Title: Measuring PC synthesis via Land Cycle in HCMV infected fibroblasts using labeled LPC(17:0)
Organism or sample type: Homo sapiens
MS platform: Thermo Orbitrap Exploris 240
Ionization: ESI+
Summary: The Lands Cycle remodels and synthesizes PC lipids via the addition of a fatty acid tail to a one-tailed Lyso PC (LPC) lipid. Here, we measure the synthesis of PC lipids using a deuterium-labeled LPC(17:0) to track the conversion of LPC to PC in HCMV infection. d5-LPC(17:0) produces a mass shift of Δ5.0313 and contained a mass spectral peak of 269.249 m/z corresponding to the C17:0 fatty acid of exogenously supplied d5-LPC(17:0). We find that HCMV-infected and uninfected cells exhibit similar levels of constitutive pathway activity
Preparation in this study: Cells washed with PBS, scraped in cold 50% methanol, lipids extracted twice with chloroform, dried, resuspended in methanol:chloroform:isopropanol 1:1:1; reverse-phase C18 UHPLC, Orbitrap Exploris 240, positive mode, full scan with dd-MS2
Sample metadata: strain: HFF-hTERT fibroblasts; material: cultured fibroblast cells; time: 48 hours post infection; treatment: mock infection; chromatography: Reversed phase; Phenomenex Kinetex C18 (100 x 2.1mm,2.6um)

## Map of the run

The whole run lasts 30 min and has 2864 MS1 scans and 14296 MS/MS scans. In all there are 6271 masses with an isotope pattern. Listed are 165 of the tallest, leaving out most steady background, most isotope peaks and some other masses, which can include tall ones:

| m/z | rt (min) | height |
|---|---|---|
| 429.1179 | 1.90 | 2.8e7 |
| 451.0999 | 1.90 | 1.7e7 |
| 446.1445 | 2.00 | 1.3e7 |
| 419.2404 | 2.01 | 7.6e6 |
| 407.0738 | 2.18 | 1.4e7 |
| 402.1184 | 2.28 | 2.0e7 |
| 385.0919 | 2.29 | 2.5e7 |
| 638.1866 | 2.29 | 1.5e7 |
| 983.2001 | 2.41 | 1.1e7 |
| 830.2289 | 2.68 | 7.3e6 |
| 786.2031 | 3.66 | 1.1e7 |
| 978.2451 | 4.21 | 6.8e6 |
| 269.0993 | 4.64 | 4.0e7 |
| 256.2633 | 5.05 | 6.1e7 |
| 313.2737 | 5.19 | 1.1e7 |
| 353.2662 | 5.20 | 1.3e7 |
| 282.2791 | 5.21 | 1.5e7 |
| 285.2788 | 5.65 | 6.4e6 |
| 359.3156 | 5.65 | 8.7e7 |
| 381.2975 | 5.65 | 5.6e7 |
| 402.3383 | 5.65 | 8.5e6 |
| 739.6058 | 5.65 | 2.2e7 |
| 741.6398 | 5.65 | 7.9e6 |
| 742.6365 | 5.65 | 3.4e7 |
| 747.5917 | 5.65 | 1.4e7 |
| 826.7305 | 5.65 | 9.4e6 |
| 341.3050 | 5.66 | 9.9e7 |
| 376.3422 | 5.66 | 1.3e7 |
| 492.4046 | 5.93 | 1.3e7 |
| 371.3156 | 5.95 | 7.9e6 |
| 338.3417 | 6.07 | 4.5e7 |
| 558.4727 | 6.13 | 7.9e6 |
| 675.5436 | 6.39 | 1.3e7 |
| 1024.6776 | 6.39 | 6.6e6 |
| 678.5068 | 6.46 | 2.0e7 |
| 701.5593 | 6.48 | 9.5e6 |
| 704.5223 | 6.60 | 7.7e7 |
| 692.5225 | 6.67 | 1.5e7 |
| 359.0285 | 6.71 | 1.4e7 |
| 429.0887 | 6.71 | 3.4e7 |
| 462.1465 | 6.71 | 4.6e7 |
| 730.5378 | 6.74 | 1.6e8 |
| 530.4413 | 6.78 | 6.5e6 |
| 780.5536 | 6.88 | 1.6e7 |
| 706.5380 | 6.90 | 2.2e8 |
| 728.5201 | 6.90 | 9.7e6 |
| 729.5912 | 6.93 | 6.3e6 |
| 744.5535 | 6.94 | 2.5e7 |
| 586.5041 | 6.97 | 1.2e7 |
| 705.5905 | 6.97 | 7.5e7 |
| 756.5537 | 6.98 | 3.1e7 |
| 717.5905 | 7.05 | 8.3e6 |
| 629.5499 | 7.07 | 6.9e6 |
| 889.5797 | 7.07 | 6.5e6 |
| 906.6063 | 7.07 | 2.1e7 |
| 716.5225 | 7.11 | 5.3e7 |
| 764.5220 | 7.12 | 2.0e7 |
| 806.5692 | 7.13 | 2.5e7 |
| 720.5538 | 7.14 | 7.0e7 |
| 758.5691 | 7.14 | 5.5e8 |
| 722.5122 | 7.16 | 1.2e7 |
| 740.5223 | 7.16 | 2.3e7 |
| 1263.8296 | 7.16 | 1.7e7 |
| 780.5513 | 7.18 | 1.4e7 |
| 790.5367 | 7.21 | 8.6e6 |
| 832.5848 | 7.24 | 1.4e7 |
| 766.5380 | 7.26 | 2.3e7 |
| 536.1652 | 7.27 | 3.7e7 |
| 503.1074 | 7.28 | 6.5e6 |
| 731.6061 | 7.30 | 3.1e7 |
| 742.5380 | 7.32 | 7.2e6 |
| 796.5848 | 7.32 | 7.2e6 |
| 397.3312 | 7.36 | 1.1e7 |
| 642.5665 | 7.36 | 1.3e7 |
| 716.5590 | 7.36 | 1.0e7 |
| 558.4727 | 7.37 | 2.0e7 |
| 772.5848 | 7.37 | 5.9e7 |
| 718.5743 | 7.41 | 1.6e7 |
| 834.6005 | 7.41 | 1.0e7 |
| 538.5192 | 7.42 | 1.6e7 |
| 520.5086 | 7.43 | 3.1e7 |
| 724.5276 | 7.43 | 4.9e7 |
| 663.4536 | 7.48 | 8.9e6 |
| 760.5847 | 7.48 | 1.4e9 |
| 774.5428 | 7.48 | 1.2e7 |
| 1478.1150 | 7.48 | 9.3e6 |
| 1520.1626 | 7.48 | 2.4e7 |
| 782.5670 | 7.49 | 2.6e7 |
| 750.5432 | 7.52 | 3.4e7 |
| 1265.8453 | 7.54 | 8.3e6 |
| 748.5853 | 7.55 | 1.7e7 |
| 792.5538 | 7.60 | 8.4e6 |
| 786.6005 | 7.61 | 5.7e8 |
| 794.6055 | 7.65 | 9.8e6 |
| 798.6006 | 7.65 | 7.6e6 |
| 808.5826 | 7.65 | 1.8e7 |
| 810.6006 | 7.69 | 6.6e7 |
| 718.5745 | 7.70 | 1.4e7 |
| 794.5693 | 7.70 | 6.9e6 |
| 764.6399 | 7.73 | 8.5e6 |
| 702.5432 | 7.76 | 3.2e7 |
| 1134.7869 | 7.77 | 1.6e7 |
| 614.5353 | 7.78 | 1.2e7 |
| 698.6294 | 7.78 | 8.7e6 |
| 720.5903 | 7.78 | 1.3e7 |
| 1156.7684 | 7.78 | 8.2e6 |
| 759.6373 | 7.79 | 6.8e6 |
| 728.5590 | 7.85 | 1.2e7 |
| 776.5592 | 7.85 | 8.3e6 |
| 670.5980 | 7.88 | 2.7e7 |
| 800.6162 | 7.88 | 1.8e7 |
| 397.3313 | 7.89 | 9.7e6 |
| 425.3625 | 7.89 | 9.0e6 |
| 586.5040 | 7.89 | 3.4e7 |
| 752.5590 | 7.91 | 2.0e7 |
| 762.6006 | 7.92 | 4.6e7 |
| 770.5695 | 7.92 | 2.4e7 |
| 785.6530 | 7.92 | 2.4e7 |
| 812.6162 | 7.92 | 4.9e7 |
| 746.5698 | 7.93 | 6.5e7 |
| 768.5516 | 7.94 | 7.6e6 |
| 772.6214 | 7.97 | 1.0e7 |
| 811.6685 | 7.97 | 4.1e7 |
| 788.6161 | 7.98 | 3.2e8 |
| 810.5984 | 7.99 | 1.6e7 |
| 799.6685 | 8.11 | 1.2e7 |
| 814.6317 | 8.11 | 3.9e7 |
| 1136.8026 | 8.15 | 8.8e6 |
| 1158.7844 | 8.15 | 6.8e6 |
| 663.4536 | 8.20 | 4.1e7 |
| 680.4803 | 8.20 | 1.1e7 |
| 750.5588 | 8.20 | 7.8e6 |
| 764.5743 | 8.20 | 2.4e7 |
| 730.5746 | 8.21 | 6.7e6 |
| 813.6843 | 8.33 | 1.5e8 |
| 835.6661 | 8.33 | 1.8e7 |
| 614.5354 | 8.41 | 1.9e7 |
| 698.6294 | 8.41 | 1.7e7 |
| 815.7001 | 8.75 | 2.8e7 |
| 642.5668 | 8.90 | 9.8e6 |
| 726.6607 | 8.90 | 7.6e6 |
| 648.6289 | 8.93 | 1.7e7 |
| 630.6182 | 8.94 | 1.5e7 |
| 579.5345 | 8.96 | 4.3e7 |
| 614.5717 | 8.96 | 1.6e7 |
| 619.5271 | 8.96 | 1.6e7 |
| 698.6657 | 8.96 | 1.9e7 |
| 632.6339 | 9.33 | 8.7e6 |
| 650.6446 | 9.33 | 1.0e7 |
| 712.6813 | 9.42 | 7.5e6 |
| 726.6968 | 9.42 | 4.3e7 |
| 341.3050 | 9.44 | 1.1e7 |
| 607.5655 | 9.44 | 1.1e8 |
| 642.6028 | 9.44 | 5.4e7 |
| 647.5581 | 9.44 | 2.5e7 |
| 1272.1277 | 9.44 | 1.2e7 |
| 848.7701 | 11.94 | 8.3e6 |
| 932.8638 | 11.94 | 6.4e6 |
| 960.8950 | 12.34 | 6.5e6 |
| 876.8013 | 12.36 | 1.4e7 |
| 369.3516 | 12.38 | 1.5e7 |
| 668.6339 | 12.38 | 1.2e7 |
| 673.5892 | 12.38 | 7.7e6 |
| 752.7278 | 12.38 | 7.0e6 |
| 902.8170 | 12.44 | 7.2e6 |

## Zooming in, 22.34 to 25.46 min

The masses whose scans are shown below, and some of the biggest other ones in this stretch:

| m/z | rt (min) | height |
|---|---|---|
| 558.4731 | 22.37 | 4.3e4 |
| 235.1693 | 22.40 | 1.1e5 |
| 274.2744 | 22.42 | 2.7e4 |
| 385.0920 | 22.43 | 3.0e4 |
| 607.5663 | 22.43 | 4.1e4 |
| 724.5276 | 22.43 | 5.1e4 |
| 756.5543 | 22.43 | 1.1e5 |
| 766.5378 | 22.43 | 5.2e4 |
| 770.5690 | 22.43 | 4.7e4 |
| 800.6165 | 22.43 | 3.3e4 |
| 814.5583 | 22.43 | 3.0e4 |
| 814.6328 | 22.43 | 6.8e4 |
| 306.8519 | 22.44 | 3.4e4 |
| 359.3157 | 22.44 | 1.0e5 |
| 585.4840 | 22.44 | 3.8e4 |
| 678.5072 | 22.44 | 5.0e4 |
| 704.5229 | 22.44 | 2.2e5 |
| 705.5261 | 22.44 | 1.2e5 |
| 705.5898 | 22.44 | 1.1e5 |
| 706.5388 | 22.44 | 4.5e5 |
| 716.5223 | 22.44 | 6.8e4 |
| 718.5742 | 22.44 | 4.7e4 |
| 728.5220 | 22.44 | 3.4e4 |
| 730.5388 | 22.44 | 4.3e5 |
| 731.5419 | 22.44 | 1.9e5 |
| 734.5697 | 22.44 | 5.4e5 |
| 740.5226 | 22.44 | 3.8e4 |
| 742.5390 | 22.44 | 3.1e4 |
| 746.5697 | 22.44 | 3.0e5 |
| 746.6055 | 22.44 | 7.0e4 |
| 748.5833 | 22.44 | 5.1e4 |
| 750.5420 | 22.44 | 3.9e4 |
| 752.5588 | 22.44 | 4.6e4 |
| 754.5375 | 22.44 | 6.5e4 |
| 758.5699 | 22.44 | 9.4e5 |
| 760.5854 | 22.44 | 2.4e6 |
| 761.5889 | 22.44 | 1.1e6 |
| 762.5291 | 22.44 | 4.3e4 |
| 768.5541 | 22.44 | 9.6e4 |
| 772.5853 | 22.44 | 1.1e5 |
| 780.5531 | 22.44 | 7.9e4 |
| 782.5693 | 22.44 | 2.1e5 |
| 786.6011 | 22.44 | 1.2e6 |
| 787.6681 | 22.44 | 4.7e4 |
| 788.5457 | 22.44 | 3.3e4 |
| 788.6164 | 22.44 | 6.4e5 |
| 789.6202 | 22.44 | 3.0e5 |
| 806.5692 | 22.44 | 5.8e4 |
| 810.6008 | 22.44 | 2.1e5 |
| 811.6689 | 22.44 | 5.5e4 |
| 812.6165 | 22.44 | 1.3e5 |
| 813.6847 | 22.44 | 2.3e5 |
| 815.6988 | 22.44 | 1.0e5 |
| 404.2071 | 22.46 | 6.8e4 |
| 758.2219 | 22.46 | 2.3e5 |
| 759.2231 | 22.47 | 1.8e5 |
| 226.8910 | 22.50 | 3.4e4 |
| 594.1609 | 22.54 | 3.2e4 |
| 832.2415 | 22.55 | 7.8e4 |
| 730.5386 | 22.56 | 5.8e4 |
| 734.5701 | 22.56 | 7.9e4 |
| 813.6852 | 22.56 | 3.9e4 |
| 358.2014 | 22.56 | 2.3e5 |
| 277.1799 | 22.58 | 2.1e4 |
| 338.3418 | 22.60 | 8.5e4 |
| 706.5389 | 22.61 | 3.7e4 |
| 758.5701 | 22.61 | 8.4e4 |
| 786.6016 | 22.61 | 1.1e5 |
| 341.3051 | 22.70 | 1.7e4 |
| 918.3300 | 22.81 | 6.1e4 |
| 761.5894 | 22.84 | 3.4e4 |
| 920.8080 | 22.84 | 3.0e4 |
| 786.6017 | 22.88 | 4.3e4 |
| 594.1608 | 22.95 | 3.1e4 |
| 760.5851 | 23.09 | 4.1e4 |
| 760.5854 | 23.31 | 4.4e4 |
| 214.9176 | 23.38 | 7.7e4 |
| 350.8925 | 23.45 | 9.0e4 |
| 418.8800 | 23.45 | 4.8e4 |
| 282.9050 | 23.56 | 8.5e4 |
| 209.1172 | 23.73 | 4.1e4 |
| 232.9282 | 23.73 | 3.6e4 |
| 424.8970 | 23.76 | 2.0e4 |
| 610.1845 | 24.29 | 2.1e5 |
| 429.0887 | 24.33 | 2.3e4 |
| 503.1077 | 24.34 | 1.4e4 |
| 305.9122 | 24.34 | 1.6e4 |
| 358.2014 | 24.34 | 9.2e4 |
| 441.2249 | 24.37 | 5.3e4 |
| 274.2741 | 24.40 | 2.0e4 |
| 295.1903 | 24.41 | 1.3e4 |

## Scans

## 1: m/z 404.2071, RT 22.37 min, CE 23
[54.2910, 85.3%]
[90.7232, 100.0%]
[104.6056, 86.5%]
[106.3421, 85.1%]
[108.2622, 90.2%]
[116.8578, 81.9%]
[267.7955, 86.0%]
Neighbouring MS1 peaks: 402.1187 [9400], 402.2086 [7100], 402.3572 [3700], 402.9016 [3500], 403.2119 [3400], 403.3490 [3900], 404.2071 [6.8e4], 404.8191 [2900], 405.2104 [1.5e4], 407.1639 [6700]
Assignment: Best ion formula, uncertain: C22H30NO6+. This ion alone may not settle the call. Much of the strong signal is not assigned to this ion.

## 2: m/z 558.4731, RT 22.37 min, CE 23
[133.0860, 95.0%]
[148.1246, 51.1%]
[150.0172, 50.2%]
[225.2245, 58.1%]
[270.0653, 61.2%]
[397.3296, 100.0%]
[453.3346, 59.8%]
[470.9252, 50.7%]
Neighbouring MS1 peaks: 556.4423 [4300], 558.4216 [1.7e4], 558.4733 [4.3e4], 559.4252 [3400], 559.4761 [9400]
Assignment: Best ion formula, uncertain: C32H64NO6+.

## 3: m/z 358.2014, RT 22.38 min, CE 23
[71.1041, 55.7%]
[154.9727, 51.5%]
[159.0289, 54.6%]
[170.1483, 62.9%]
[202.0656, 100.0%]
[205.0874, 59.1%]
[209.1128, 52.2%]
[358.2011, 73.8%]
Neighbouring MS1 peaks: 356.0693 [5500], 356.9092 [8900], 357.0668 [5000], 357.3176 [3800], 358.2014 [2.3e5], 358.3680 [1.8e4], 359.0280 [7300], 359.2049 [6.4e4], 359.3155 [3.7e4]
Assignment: Ion formula C21H28NO4+; adduct and structure open. A better scan would help confirm this.

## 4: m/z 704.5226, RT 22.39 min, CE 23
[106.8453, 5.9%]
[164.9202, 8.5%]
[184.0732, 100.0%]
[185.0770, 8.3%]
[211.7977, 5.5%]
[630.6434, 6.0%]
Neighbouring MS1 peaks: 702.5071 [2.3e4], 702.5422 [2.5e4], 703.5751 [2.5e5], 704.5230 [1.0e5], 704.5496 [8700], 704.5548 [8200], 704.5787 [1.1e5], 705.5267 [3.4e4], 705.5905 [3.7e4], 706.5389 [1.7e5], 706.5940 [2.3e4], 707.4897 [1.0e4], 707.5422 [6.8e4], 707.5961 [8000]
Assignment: Best ion formula, uncertain: C38H75NO8P+. The spectrum may be mixed.

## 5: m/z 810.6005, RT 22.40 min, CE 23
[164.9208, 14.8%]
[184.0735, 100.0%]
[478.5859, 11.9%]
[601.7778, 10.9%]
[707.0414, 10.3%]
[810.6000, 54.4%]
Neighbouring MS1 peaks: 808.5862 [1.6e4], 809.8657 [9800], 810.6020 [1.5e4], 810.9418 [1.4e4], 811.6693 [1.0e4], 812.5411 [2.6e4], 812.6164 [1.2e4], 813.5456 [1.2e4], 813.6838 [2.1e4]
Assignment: Likely formula C46H84NO8P ([M+H]+, ion C46H85NO8P+). Likely class: Glycerophospholipids.

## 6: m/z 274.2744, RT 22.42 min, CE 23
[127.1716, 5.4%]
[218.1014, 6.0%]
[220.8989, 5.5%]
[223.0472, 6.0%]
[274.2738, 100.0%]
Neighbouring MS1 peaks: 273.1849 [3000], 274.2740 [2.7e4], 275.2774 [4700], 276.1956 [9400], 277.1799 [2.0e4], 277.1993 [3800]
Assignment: Best ion formula, uncertain: C16H36NO2+.

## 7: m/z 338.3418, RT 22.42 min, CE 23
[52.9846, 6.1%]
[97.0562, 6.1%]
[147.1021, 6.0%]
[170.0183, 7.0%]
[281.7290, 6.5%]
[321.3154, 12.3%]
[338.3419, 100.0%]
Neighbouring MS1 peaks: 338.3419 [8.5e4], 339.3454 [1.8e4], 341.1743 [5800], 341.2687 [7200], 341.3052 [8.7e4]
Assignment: Neutral losses: NH3 to 321.3154. Ion formula C22H44NO+; adduct and structure open.

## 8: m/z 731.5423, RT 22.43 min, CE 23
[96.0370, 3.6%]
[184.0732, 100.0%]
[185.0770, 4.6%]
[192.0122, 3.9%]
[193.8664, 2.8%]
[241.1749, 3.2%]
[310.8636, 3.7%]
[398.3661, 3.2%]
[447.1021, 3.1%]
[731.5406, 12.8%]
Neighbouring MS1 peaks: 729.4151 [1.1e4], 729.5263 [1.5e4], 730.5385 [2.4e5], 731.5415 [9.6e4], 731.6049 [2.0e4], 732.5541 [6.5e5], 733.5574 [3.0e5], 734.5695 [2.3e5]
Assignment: Likely the lipid PC 32:2 (C40H76NO8P, [M+H]+). What was isolated is the M+1 isotope of that ion.

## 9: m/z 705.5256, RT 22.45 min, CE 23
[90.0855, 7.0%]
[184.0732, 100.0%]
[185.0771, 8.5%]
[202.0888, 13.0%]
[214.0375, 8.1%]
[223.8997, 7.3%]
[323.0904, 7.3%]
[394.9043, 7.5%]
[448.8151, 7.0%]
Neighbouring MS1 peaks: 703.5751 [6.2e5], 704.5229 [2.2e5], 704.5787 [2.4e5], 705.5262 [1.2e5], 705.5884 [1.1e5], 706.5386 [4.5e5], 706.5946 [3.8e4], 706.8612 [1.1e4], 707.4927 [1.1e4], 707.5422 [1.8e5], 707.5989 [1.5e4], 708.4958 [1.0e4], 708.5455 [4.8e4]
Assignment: Lipid PC 30:1 (C38H74NO8P, [M+H]+); chains and positions are not fixed. What was isolated is the M+1 isotope of that ion.

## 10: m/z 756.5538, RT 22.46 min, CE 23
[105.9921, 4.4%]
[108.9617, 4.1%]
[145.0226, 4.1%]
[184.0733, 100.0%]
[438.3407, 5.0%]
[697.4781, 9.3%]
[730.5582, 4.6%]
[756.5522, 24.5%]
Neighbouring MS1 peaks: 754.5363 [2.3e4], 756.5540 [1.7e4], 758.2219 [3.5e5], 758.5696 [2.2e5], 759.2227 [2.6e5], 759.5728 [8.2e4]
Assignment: Likely formula C42H78NO8P ([M+H]+, ion C42H79NO8P+). Likely class: Glycerophospholipids.

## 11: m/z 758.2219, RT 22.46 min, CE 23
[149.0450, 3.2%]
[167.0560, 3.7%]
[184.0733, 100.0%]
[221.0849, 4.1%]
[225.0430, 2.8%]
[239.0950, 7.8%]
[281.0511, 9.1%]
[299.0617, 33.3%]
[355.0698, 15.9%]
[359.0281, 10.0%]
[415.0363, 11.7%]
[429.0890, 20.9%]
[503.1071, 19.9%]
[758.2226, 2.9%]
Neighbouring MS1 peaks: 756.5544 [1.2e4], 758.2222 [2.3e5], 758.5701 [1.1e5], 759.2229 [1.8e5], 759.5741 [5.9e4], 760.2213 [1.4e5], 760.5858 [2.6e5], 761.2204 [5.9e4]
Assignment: Reads as siloxane background ion.

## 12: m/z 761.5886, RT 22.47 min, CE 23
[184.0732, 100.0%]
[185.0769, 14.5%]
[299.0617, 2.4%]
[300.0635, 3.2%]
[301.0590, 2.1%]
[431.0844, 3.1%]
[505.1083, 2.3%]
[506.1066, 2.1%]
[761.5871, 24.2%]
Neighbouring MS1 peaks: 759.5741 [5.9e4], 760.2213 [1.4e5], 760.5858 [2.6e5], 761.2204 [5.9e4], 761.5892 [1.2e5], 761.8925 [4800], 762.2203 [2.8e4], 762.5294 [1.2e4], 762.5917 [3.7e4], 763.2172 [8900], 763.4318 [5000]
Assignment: Lipid PC 34:1 (C42H82NO8P, [M+H]+); chains and positions are not fixed. What was isolated is the M+1 isotope of that ion.

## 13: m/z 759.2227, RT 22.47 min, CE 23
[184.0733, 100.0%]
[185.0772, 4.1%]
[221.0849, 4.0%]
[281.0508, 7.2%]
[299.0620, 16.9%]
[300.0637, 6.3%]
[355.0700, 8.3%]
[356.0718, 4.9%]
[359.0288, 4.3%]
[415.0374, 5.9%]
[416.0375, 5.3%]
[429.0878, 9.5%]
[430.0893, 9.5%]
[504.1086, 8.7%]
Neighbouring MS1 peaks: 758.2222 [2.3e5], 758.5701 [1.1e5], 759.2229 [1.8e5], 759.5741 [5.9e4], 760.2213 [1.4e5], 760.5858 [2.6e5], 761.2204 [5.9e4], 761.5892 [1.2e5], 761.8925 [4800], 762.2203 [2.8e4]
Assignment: Formula: undetermined. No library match.

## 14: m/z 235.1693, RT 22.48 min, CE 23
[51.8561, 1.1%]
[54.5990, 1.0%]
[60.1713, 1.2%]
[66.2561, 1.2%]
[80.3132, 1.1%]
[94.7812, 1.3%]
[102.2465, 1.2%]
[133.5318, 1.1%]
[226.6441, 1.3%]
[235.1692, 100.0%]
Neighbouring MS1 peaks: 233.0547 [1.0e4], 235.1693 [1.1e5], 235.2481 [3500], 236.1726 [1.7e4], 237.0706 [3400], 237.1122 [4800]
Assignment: Ion formula C15H23O2+; adduct and structure open. A better scan would help confirm this.

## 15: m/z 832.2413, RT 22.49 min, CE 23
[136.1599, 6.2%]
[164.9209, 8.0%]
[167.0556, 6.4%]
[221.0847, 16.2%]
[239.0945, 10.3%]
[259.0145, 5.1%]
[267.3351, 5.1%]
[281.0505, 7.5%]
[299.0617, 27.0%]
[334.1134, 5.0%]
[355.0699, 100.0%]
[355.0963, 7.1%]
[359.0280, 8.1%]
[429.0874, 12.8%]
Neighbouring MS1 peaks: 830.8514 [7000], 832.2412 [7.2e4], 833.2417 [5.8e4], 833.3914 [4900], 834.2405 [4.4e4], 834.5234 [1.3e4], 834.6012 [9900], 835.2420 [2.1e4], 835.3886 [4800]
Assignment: Reads as siloxane background ion.

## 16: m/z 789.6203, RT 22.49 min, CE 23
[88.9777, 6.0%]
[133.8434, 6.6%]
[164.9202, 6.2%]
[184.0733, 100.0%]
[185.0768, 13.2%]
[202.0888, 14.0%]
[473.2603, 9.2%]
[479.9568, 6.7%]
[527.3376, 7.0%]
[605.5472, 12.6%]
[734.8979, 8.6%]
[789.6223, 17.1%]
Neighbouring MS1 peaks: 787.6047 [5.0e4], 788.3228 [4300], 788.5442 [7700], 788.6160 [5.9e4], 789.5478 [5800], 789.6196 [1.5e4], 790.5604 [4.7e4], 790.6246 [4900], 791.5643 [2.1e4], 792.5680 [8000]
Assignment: Likely the lipid PC 36:1 (C44H86NO8P, [M+H]+). What was isolated is the M+1 isotope of that ion.

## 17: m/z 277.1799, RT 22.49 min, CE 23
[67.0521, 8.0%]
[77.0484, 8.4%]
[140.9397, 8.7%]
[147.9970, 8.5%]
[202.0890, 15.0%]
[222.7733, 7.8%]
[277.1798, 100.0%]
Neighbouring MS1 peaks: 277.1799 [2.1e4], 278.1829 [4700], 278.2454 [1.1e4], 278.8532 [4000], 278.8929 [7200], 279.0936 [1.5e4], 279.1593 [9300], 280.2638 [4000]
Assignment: Best ion formula, uncertain: C17H25O3+. A better scan would help confirm this.

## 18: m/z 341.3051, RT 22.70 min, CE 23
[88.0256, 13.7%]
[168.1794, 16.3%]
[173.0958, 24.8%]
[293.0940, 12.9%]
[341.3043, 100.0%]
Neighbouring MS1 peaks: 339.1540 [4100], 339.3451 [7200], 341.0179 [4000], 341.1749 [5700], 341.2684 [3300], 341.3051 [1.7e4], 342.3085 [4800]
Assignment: Best ion formula, uncertain: C21H41O3+.

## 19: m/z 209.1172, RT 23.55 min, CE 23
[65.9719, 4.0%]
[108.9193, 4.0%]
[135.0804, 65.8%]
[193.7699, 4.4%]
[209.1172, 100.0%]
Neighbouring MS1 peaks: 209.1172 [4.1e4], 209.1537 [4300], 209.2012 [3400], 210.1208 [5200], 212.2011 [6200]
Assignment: Ion formula C12H17O3+; adduct and structure open.

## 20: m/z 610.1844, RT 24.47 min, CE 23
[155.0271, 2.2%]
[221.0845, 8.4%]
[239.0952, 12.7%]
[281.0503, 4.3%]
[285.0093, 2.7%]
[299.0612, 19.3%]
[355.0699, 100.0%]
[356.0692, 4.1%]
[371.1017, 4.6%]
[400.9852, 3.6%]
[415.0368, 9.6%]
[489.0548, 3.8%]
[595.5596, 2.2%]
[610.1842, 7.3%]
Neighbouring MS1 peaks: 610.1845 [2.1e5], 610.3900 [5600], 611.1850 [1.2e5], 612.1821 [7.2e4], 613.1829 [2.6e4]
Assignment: Reads as siloxane background ion.

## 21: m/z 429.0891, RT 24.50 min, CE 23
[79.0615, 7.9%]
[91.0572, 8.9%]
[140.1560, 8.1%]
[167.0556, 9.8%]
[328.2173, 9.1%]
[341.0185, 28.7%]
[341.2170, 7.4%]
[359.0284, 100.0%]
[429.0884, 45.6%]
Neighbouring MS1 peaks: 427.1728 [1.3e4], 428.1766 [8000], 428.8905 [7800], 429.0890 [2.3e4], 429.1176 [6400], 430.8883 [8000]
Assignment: Reads as siloxane background ion.

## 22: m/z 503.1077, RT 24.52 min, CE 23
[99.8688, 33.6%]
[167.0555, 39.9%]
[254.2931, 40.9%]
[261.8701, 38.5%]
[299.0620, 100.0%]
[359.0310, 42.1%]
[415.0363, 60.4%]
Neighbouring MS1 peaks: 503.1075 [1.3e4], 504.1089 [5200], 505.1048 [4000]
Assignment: Reads as siloxane background ion. A better scan would help confirm this.

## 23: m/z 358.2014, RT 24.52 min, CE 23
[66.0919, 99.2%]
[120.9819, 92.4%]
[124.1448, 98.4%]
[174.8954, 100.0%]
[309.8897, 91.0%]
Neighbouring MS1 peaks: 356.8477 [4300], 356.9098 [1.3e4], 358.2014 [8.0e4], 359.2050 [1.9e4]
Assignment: Best ion formula, uncertain: C21H28NO4+. Much of the strong signal is not assigned to this ion.

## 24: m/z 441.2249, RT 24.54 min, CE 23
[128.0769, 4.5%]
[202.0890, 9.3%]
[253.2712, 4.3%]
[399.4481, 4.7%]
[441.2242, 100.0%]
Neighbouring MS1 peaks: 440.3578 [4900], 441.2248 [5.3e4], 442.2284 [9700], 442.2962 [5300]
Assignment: Best ion formula, uncertain: C24H34NaO6+. A better scan would help confirm this.

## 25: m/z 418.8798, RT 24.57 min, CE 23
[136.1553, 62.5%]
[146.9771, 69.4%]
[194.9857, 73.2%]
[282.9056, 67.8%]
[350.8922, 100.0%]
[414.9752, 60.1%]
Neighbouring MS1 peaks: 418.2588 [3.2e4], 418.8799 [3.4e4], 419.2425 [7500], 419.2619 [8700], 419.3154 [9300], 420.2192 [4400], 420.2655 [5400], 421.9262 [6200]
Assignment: Reads as inorganic or metal-containing ion. The spectrum may be mixed.

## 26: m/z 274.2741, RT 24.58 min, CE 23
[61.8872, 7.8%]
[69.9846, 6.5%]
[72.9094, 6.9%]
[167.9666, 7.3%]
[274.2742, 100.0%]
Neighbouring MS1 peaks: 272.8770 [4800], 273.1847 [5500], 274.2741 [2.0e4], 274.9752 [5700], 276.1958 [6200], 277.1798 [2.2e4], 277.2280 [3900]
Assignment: Best ion formula, uncertain: C16H36NO2+.

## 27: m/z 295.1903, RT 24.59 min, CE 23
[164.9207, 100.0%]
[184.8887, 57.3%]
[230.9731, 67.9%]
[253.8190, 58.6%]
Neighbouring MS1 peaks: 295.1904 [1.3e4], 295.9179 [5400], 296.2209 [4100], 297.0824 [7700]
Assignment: Best ion formula, uncertain: C17H27O4+. Much of the strong signal is not assigned to this ion.

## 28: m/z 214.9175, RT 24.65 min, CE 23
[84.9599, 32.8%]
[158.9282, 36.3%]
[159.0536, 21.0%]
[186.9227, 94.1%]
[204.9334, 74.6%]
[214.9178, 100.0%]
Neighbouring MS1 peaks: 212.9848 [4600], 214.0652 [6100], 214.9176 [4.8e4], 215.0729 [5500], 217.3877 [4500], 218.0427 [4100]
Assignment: Reads as inorganic or metal-containing ion.

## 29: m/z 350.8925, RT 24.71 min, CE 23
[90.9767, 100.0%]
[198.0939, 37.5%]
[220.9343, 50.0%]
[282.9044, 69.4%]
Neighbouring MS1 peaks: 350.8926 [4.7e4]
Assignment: Reads as inorganic or metal-containing ion.

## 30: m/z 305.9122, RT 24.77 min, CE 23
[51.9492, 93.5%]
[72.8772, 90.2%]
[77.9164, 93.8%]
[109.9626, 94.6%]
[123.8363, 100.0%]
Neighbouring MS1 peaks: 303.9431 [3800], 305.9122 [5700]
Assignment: Reads as inorganic or metal-containing ion.

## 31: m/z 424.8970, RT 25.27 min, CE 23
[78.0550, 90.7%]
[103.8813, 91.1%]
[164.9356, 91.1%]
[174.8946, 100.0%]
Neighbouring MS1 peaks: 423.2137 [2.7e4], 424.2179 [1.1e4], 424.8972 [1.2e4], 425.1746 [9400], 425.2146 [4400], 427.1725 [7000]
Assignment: Reads as inorganic or metal-containing ion. The spectrum may be mixed.

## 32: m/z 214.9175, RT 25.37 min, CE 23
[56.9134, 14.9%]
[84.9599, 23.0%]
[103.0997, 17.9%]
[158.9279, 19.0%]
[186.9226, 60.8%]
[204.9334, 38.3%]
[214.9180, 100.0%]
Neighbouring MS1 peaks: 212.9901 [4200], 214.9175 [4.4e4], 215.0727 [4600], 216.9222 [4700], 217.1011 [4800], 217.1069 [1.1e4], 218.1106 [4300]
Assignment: Reads as inorganic or metal-containing ion.

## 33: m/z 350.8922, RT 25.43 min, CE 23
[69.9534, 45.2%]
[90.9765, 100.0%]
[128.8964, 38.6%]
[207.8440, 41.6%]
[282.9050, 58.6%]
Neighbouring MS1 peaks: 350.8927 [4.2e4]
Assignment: Reads as inorganic or metal-containing ion.

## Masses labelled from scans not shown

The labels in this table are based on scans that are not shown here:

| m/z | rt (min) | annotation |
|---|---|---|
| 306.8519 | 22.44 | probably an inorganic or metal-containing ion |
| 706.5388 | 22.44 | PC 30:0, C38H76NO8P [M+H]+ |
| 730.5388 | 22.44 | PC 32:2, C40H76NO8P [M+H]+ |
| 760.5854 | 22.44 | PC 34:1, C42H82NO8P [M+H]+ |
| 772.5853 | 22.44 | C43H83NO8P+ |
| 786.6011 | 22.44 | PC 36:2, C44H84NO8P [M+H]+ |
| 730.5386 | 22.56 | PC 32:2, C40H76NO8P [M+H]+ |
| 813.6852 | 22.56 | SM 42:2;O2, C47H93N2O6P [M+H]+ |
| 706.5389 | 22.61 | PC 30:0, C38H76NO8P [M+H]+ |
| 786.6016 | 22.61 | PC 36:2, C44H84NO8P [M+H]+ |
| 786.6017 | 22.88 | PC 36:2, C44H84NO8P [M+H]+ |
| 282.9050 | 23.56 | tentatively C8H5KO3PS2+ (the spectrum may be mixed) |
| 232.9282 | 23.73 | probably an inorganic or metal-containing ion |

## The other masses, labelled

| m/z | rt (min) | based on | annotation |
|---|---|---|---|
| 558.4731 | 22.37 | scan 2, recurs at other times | tentatively C32H64NO6+ (perhaps background, or a peak's tail) |
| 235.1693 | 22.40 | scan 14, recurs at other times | probably C15H23O2+ (perhaps background, or a peak's tail) |
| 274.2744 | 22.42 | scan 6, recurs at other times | tentatively C16H36NO2+ (perhaps background, or a peak's tail) |
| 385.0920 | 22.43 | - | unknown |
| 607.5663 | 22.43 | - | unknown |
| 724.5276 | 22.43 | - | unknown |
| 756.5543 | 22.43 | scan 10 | probably C42H78NO8P [M+H]+ |
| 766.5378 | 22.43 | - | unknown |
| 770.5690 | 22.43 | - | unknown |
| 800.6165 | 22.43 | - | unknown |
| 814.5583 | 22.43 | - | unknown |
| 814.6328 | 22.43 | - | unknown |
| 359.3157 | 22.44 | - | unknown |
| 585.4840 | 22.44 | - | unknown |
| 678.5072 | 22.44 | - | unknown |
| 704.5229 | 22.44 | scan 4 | tentatively C38H75NO8P+ (the spectrum may be mixed) |
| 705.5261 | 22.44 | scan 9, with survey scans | probably an isotope peak of 704.5229 |
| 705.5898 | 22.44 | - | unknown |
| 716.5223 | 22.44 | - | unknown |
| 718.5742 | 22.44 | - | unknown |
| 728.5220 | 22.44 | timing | probably [M+Na]+ of the molecule that gives 706.5388 (PC 30:0) |
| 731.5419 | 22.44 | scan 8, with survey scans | probably an isotope peak of 730.5388 |
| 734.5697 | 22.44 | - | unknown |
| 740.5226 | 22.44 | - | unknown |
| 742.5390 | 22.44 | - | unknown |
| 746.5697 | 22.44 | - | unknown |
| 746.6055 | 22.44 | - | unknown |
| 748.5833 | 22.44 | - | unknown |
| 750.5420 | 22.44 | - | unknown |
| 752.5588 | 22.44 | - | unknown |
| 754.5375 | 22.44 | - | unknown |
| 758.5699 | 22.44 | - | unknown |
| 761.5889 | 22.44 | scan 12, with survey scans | probably an isotope peak of 760.5854 |
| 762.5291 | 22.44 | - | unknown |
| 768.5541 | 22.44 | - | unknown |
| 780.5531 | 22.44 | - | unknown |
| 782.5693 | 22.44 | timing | probably [M+Na]+ of the molecule that gives 760.5854 (PC 34:1) |
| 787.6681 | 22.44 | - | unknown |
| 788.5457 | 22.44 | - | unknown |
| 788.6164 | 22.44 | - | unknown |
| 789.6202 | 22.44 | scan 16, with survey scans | probably an isotope peak of 788.6164 |
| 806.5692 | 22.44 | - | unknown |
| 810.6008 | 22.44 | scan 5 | probably C46H84NO8P [M+H]+ |
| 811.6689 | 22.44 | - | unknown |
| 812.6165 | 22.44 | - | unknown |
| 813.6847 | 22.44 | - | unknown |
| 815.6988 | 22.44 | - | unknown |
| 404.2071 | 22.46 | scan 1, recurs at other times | tentatively C22H30NO6+ (the spectrum may be mixed) (perhaps background, or a peak's tail) |
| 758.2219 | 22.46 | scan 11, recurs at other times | probably a siloxane background ion (perhaps background, or a peak's tail) |
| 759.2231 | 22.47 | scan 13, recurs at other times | unknown (perhaps background, or a peak's tail) |
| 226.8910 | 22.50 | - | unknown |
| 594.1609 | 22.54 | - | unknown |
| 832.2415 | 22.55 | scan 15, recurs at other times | probably a siloxane background ion (perhaps background, or a peak's tail) |
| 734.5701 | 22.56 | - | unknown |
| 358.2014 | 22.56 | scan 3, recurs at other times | probably C21H28NO4+ (perhaps background, or a peak's tail) |
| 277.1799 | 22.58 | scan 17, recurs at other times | tentatively C17H25O3+ (perhaps background, or a peak's tail) |
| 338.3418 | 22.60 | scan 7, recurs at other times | probably C22H44NO+ (perhaps background, or a peak's tail) |
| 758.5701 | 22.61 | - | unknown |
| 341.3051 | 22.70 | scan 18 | tentatively C21H41O3+ |
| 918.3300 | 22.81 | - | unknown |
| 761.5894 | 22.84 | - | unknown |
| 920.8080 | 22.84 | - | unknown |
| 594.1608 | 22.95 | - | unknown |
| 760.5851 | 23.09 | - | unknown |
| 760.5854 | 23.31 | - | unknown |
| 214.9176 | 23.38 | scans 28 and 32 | probably an inorganic or metal-containing ion |
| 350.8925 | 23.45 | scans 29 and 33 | probably an inorganic or metal-containing ion |
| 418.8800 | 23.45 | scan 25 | probably an inorganic or metal-containing ion |
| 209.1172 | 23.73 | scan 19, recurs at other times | C12H17O3+ (perhaps background, or a peak's tail) |
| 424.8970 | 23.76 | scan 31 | probably an inorganic or metal-containing ion |
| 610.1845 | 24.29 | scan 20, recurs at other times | probably a siloxane background ion (perhaps background, or a peak's tail) |
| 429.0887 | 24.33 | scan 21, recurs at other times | probably a siloxane background ion (perhaps background, or a peak's tail) |
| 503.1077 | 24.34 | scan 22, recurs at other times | probably a siloxane background ion (perhaps background, or a peak's tail) |
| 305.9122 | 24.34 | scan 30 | probably an inorganic or metal-containing ion |
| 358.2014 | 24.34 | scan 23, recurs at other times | tentatively C21H28NO4+ (the spectrum may be mixed) (perhaps background, or a peak's tail) |
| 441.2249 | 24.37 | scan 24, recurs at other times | tentatively C24H34NaO6+ (perhaps background, or a peak's tail) |
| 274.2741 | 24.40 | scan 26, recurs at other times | tentatively C16H36NO2+ (perhaps background, or a peak's tail) |
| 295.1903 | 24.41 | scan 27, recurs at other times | tentatively C17H27O4+ (the spectrum may be mixed) (perhaps background, or a peak's tail) |

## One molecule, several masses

- At 22.44 min, 2 masses probably come from one molecule, PC 34:1 (C42H82NO8P): 760.5854 [M+H]+ and 782.5693 [M+Na]+.
- At 22.44 min, 2 masses probably come from one molecule, PC 30:0 (C38H76NO8P): 706.5388 [M+H]+ and 728.5220 [M+Na]+.